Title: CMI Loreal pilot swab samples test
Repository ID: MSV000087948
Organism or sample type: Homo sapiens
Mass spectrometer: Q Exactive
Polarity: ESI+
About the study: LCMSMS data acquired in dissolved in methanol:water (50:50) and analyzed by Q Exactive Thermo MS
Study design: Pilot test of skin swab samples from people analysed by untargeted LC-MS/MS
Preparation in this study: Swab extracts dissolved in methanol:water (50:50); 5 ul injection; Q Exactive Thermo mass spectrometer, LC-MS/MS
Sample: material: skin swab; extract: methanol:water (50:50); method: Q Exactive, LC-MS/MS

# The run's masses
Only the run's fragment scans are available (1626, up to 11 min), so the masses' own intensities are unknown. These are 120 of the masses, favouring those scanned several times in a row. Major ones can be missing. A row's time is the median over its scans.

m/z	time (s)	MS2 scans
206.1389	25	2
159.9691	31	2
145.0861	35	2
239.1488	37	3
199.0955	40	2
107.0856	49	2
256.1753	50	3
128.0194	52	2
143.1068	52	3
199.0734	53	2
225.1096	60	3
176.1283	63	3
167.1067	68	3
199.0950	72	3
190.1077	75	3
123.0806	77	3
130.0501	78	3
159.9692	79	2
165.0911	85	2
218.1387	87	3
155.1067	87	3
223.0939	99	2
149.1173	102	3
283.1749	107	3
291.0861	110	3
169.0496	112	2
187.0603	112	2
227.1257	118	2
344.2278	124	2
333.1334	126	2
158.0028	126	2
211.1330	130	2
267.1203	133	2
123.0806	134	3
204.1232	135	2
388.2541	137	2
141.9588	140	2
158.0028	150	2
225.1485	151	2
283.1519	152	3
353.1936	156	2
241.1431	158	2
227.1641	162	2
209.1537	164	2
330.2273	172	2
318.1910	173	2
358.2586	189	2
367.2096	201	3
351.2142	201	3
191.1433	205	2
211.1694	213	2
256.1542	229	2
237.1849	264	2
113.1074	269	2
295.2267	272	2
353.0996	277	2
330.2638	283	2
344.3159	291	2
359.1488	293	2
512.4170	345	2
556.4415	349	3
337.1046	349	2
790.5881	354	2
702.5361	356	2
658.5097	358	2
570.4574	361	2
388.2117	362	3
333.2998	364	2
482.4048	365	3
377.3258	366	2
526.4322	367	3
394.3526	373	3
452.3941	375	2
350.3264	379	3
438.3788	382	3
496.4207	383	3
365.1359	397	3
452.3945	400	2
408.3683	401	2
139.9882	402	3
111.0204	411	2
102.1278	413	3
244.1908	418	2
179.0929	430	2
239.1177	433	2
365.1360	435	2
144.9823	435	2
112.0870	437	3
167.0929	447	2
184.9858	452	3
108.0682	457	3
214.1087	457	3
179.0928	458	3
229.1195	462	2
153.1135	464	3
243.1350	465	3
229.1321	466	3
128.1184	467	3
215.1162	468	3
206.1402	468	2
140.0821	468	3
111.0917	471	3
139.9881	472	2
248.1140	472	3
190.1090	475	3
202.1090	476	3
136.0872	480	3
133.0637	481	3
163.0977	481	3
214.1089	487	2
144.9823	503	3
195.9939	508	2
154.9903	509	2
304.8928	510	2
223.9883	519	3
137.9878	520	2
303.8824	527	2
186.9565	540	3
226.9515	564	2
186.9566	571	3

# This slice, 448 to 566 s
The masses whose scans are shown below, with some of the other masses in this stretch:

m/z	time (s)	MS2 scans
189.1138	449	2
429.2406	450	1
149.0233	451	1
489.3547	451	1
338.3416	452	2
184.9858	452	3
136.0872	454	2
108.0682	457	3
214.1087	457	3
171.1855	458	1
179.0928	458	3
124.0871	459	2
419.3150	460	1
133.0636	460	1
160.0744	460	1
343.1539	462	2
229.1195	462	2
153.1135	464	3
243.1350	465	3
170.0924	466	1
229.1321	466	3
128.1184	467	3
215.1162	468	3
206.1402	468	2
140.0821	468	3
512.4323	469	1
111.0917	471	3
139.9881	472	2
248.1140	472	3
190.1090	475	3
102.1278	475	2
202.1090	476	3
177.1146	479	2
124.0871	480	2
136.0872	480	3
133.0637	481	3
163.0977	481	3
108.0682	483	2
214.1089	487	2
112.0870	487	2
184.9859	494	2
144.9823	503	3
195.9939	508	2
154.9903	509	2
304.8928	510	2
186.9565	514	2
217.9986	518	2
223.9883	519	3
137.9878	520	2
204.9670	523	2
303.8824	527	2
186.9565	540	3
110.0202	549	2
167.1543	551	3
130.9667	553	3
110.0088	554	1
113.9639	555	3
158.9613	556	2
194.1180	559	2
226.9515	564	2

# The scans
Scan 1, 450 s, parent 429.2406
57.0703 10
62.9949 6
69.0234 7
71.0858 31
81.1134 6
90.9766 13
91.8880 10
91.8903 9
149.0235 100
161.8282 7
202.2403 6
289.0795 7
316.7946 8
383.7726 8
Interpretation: Ranked ion formulas (unconfirmed): C22H38O6P+ 0.18. Small ions: 71.0858 C5H11+, 57.0703 C4H9+.

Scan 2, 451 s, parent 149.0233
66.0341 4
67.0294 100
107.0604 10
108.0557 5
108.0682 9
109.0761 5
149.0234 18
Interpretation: Tentative composition C8H5O3+. May be an in-source fragment. Some main peaks are unassigned, so the spectrum may be mixed.

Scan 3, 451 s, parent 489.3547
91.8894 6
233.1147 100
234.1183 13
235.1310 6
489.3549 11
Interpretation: Ion C28H50NaO5+, likely [M+Na]+ of C28H50O5; structure open. This ion alone may not settle the call. (p = 0.89).
Annotated peaks:
  m/z 489.3549 C28H50NaO5+ (precursor)
  m/z 235.1310 C12H20NaO3+
  m/z 233.1147 C12H18NaO3+

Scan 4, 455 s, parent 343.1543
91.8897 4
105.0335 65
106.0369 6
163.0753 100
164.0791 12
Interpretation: Tentatively Di(propylene glycol) dibenzoate, CC(COCC(C)OC(=O)c1ccccc1)OC(=O)c1ccccc1 (C20H22O5, [M+H]+). (p = 0.61). Class: Benzene and substituted derivatives.
Possible structures for C20H22O5 [M+H]+ (probability):
  Di(propylene glycol) dibenzoate, CC(COCC(C)OC(=O)c1ccccc1)OC(=O)c1ccccc1 (61%)
  2-(2-benzoyloxypropoxy)propyl benzoate, CC(COC(=O)c1ccccc1)OCC(C)OC(=O)c1ccccc1 (11%)
  3-(3-benzoyloxypropoxy)propyl benzoate, O=C(OCCCOCCCOC(=O)c1ccccc1)c1ccccc1 (10%)
  2-(1-benzoyloxypropan-2-yloxy)propyl benzoate, CC(COC(=O)c1ccccc1)OC(C)COC(=O)c1ccccc1 (9%)
  other (9%)
Annotated peaks:
  m/z 163.0753 C10H11O2+
  m/z 105.0335 C7H5O+

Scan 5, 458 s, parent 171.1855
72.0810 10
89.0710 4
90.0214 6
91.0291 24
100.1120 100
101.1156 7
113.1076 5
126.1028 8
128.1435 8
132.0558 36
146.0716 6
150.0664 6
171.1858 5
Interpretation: Ion C10H23N2+, likely [M+H]+ of C10H22N2; structure open. (p = 0.79).
Annotated peaks:
  m/z 171.1858 C10H23N2+ (precursor)
  m/z 128.1435 C8H18N+ loss of C2H5N
  m/z 113.1076 C6H13N2+ loss of C4H10
  m/z 100.1120 C6H14N+ loss of C4H9N
  m/z 72.0810 C4H10N+ loss of C6H13N

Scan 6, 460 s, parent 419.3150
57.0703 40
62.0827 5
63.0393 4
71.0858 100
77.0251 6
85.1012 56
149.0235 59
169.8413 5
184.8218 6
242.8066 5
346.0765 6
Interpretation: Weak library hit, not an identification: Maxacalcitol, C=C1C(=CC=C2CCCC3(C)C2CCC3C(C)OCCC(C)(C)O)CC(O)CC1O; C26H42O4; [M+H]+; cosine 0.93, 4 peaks. Ranked ion formulas (unconfirmed): C26H43O4+ 0.77. Top candidate: [M+H]+ of C26H42O4. Under C26H43O4+: assigned ions: 149.0235 C8H5O3+, 85.1012 C6H13+, 71.0858 C5H11+, 57.0703 C4H9+.

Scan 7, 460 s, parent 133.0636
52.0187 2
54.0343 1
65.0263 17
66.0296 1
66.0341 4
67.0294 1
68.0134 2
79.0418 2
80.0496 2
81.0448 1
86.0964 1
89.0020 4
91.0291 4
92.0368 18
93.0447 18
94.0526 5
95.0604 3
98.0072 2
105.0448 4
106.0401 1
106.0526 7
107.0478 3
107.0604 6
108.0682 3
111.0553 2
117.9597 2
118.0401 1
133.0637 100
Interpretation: Neutral losses: HCN to 106.0526. Small ions: 118.0401 C6H4N3+, 106.0401 C5H4N3+, 105.0448 C6H5N2+, 93.0447 C5H5N2+, 91.0291 C5H3N2+, 86.0964 C5H12N+, 67.0294 C3H3N2+, 66.0341 C4H4N+.

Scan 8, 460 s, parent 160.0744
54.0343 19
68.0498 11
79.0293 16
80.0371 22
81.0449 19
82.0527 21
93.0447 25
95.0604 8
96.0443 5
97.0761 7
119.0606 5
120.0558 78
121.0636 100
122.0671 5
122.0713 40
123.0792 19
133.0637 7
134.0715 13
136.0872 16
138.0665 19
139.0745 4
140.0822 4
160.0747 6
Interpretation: Small ions: 120.0558 C6H6N3+, 119.0606 C7H7N2+, 97.0761 C5H9N2+, 96.0443 C5H6NO+, 93.0447 C5H5N2+, 68.0498 C4H6N+, 54.0343 C3H4N+.

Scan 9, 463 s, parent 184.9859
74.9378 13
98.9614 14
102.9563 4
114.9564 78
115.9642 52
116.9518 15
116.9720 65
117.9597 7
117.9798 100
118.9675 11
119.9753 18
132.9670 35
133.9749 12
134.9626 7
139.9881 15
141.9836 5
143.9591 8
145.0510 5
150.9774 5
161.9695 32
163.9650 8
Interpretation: Likely inorganic or metal-containing ion. (p = 0.80)

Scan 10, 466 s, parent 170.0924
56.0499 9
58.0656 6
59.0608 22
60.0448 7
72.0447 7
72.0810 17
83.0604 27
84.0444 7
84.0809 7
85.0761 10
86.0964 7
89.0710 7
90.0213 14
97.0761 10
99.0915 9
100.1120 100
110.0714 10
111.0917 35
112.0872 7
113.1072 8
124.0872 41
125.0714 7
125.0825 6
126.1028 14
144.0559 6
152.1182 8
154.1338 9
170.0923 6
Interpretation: Ion C7H12N3O2+, likely [M+H]+ of C7H11N3O2; structure open. (p = 0.79).
Possible structures (probability):
  1-Methyl-L-histidine, Cn1cnc(CC(N)C(=O)O)c1 as [M+H]+ (6%)
  3-methylhistidine, C[n+]1c[nH]cc1CC(N)C(=O)O as [M+H]+ (6%)
  2-(1H-imidazol-5-ylmethylamino)propanoic acid, CC(NCc1cnc[nH]1)C(=O)O as [M+H]+ (4%)
  other (84%)
Annotated peaks:
  m/z 170.0923 C7H12N3O2+ (precursor)
  m/z 126.1028 C6H12N3+ loss of CO2
  m/z 125.0714 C6H9N2O+ loss of CH3NO
  m/z 124.0872 C6H10N3+ loss of CH2O2
  m/z 112.0872 C5H10N3+ loss of C2H2O2
  m/z 111.0917 C6H11N2+ loss of CHNO2
  m/z 110.0714 C5H8N3+ loss of C2H4O2
  m/z 99.0915 C5H11N2+ loss of C2HNO2
  m/z 97.0761 C5H9N2+ loss of C2H3NO2
  m/z 89.0710 C3H9N2O+ loss of C4H3NO
  m/z 86.0964 C5H12N+ loss of C2N2O2
  m/z 85.0761 C4H9N2+ loss of C3H3NO2
  m/z 84.0809 C5H10N+ loss of C2H2N2O2
  m/z 84.0444 C4H6NO+ loss of C3H6N2O
  m/z 83.0604 C4H7N2+ loss of C3H5NO2
  m/z 72.0810 C4H10N+ loss of C3H2N2O2
  m/z 72.0447 C3H6NO+ loss of C4H6N2O
  m/z 60.0448 C2H6NO+
  m/z 59.0608 C2H7N2+
  m/z 58.0656 C3H8N+
  m/z 56.0499 C3H6N+

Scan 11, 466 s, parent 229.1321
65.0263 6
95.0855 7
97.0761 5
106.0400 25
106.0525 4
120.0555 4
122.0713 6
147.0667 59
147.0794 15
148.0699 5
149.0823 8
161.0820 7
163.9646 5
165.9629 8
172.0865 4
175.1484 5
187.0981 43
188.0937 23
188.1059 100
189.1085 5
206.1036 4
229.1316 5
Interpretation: Small ions: 161.0820 C8H9N4+, 95.0855 C7H11+.

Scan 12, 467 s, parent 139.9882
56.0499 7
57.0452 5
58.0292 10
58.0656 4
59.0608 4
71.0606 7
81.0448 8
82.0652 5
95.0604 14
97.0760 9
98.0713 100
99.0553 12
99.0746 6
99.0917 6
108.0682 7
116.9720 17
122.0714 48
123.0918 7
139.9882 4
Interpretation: Unknown.

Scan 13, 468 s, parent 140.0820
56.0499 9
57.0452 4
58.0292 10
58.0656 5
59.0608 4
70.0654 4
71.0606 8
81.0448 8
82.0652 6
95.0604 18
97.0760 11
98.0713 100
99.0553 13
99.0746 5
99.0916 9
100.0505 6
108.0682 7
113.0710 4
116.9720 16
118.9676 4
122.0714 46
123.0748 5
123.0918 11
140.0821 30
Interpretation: Ion C6H10N3O+, likely [M+H]+ of C6H9N3O; structure open. (p = 0.85).
Annotated peaks:
  m/z 140.0821 C6H10N3O+ (precursor)
  m/z 122.0714 C6H8N3+ loss of H2O
  m/z 113.0710 C5H9N2O+ loss of HCN
  m/z 100.0505 C3H6N3O+ loss of C3H4
  m/z 99.0553 C4H7N2O+ loss of C2H3N
  m/z 98.0713 C4H8N3+ loss of C2H2O
  m/z 97.0760 C5H9N2+ loss of HNCO
  m/z 95.0604 C5H7N2+ loss of CH3NO
  m/z 82.0652 C5H8N+ loss of CH2N2O
  m/z 81.0448 C4H5N2+ loss of C2H5NO
  m/z 71.0606 C3H7N2+ loss of C3H3NO
  m/z 70.0654 C4H8N+ loss of C2H2N2O
  m/z 59.0608 C2H7N2+ loss of C4H3NO
  m/z 58.0656 C3H8N+ loss of C3H2N2O
  m/z 58.0292 C2H4NO+ loss of C4H6N2
  m/z 57.0452 C2H5N2+ loss of C4H5NO
  m/z 56.0499 C3H6N+ loss of C3H4N2O

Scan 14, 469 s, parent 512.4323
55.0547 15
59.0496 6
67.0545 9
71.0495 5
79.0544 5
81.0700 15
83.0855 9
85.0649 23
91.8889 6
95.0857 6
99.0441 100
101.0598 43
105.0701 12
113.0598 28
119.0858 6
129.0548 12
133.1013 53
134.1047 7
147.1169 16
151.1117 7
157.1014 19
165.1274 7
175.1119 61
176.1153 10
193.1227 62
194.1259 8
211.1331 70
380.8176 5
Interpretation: Ion C30H58NO5+, likely [M+NH4]+ of C30H54O5; structure open. (p = 0.77).
Annotated peaks:
  m/z 211.1331 C12H19O3+
  m/z 193.1227 C12H17O2+
  m/z 175.1119 C12H15O+
  m/z 165.1274 C11H17O+
  m/z 157.1014 C12H13+
  m/z 151.1117 C10H15O+
  m/z 147.1169 C11H15+
  m/z 133.1013 C10H13+
  m/z 129.0548 C6H9O3+
  m/z 119.0858 C9H11+
  m/z 113.0598 C6H9O2+
  m/z 105.0701 C8H9+
  m/z 101.0598 C5H9O2+
  m/z 99.0441 C5H7O2+
  m/z 95.0857 C7H11+
  m/z 85.0649 C5H9O+
  m/z 83.0855 C6H11+
  m/z 81.0700 C6H9+
  m/z 79.0544 C6H7+
  m/z 71.0495 C4H7O+
  m/z 67.0545 C5H7+
  m/z 59.0496 C3H7O+
  m/z 55.0547 C4H7+

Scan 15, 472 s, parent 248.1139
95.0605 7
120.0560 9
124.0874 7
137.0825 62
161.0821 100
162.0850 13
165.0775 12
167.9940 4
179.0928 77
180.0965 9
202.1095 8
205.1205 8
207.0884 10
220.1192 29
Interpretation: Tentative composition C11H14N5O2+. (p = 0.61).
Annotated peaks:
  m/z 220.1192 C10H14N5O+ loss of CO
  m/z 207.0884 C9H11N4O2+ loss of C2H3N
  m/z 202.1095 C10H12N5+ loss of CH2O2
  m/z 179.0928 C8H11N4O+ loss of C3H3NO
  m/z 165.0775 C7H9N4O+ loss of C4H5NO
  m/z 161.0821 C8H9N4+ loss of C3H5NO2
  m/z 137.0825 C6H9N4+
  m/z 124.0874 C6H10N3+
  m/z 120.0560 C6H6N3+
  m/z 95.0605 C5H7N2+

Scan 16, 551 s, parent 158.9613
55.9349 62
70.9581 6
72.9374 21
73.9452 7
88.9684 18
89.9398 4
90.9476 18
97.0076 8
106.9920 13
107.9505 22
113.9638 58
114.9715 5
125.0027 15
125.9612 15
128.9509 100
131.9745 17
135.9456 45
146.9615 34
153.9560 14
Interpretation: Likely salt cluster ion. (p = 0.80)

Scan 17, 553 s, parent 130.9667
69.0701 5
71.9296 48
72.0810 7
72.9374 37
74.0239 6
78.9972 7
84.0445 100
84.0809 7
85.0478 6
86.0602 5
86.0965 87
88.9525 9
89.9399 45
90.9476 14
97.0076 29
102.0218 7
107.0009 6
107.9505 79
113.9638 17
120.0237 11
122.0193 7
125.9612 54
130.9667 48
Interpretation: Probably not a sample metabolite as such: iron adduct ion, FeC2H5NO2+. (p = 0.97)

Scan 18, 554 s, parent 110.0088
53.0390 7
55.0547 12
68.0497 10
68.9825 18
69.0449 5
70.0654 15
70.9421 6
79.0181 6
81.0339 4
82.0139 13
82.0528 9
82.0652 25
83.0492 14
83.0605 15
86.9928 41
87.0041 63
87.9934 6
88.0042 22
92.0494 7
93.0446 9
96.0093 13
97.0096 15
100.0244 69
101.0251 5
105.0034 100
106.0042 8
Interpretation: Probably not a sample metabolite as such: magnesium adduct ion, MgC3H4NO2+. (p = 0.96)

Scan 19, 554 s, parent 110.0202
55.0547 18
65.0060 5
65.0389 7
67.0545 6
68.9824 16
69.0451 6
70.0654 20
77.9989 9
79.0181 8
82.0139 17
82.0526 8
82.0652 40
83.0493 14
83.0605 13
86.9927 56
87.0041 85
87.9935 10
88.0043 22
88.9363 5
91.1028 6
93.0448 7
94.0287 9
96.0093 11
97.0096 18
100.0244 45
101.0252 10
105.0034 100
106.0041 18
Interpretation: Likely inorganic or metal-containing ion. (p = 0.65)

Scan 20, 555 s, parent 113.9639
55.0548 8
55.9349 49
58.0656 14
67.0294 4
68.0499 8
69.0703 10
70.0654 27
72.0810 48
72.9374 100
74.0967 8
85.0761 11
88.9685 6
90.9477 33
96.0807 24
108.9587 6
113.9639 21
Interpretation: Probably not a sample metabolite as such: iron adduct ion, FeC2H4NO+. This scan alone may not settle the call. (p = 0.95)

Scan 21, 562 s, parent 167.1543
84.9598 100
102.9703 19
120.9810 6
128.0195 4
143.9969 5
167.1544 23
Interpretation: Tentative composition C10H19N2+. This spectrum alone may not be enough to confirm it. Some main peaks are unassigned, so the spectrum may be mixed.

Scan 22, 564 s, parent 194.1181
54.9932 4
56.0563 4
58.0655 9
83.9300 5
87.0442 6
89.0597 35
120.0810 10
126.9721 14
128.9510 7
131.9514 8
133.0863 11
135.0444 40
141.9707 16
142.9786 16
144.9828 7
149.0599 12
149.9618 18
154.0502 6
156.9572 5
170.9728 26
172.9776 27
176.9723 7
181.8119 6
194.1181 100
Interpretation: Tentative composition C11H16NO2+. This spectrum alone may not be enough to confirm it.

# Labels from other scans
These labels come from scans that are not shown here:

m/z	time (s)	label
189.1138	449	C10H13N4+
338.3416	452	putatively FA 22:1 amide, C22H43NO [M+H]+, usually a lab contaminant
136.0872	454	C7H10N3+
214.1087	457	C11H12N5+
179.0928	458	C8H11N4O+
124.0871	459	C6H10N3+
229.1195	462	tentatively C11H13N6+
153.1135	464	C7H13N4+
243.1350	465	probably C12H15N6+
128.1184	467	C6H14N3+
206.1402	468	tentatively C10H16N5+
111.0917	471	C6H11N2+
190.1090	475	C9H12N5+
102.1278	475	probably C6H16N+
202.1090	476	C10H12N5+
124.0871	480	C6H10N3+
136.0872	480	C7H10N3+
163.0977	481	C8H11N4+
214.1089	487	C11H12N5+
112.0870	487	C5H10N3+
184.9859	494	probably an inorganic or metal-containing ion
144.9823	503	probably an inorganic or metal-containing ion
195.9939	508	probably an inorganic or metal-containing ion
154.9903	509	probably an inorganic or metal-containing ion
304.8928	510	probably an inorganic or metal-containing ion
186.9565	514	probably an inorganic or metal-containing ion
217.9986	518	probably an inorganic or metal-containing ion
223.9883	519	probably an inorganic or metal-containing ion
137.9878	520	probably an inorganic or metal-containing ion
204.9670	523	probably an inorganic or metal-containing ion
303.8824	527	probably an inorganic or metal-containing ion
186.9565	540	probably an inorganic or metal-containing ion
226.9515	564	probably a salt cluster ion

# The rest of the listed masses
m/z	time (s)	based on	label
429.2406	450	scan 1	unknown
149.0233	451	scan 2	tentatively C8H5O3+ (the spectrum may be mixed)
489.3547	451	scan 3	probably C28H50O5 [M+Na]+
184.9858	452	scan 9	probably an inorganic or metal-containing ion
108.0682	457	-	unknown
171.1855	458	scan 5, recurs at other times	probably C10H22N2 [M+H]+ (perhaps background, or a peak's tail)
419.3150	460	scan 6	unknown
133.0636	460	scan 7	unknown
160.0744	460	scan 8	unknown
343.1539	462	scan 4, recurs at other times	tentatively Di(propylene glycol) dibenzoate, C20H22O5 [M+H]+, usually a lab contaminant (perhaps background, or a peak's tail)
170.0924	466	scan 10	probably C7H11N3O2 [M+H]+
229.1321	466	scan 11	unknown
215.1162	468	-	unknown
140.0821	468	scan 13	probably C6H9N3O [M+H]+
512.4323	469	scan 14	probably C30H54O5 [M+NH4]+
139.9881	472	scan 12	unknown
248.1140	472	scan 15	tentatively C11H14N5O2+
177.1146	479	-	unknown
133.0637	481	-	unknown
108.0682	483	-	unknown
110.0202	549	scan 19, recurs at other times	probably an inorganic or metal-containing ion (perhaps background, or a peak's tail)
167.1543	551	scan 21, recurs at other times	tentatively C10H19N2+ (the spectrum may be mixed) (perhaps background, or a peak's tail)
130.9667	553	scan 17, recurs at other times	probably an iron adduct ion (perhaps background, or a peak's tail)
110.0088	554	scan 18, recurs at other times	probably a magnesium adduct ion (perhaps background, or a peak's tail)
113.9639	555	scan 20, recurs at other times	probably an iron adduct ion (perhaps background, or a peak's tail)
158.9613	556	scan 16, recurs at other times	probably a salt cluster ion (perhaps background, or a peak's tail)
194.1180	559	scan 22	tentatively C11H16NO2+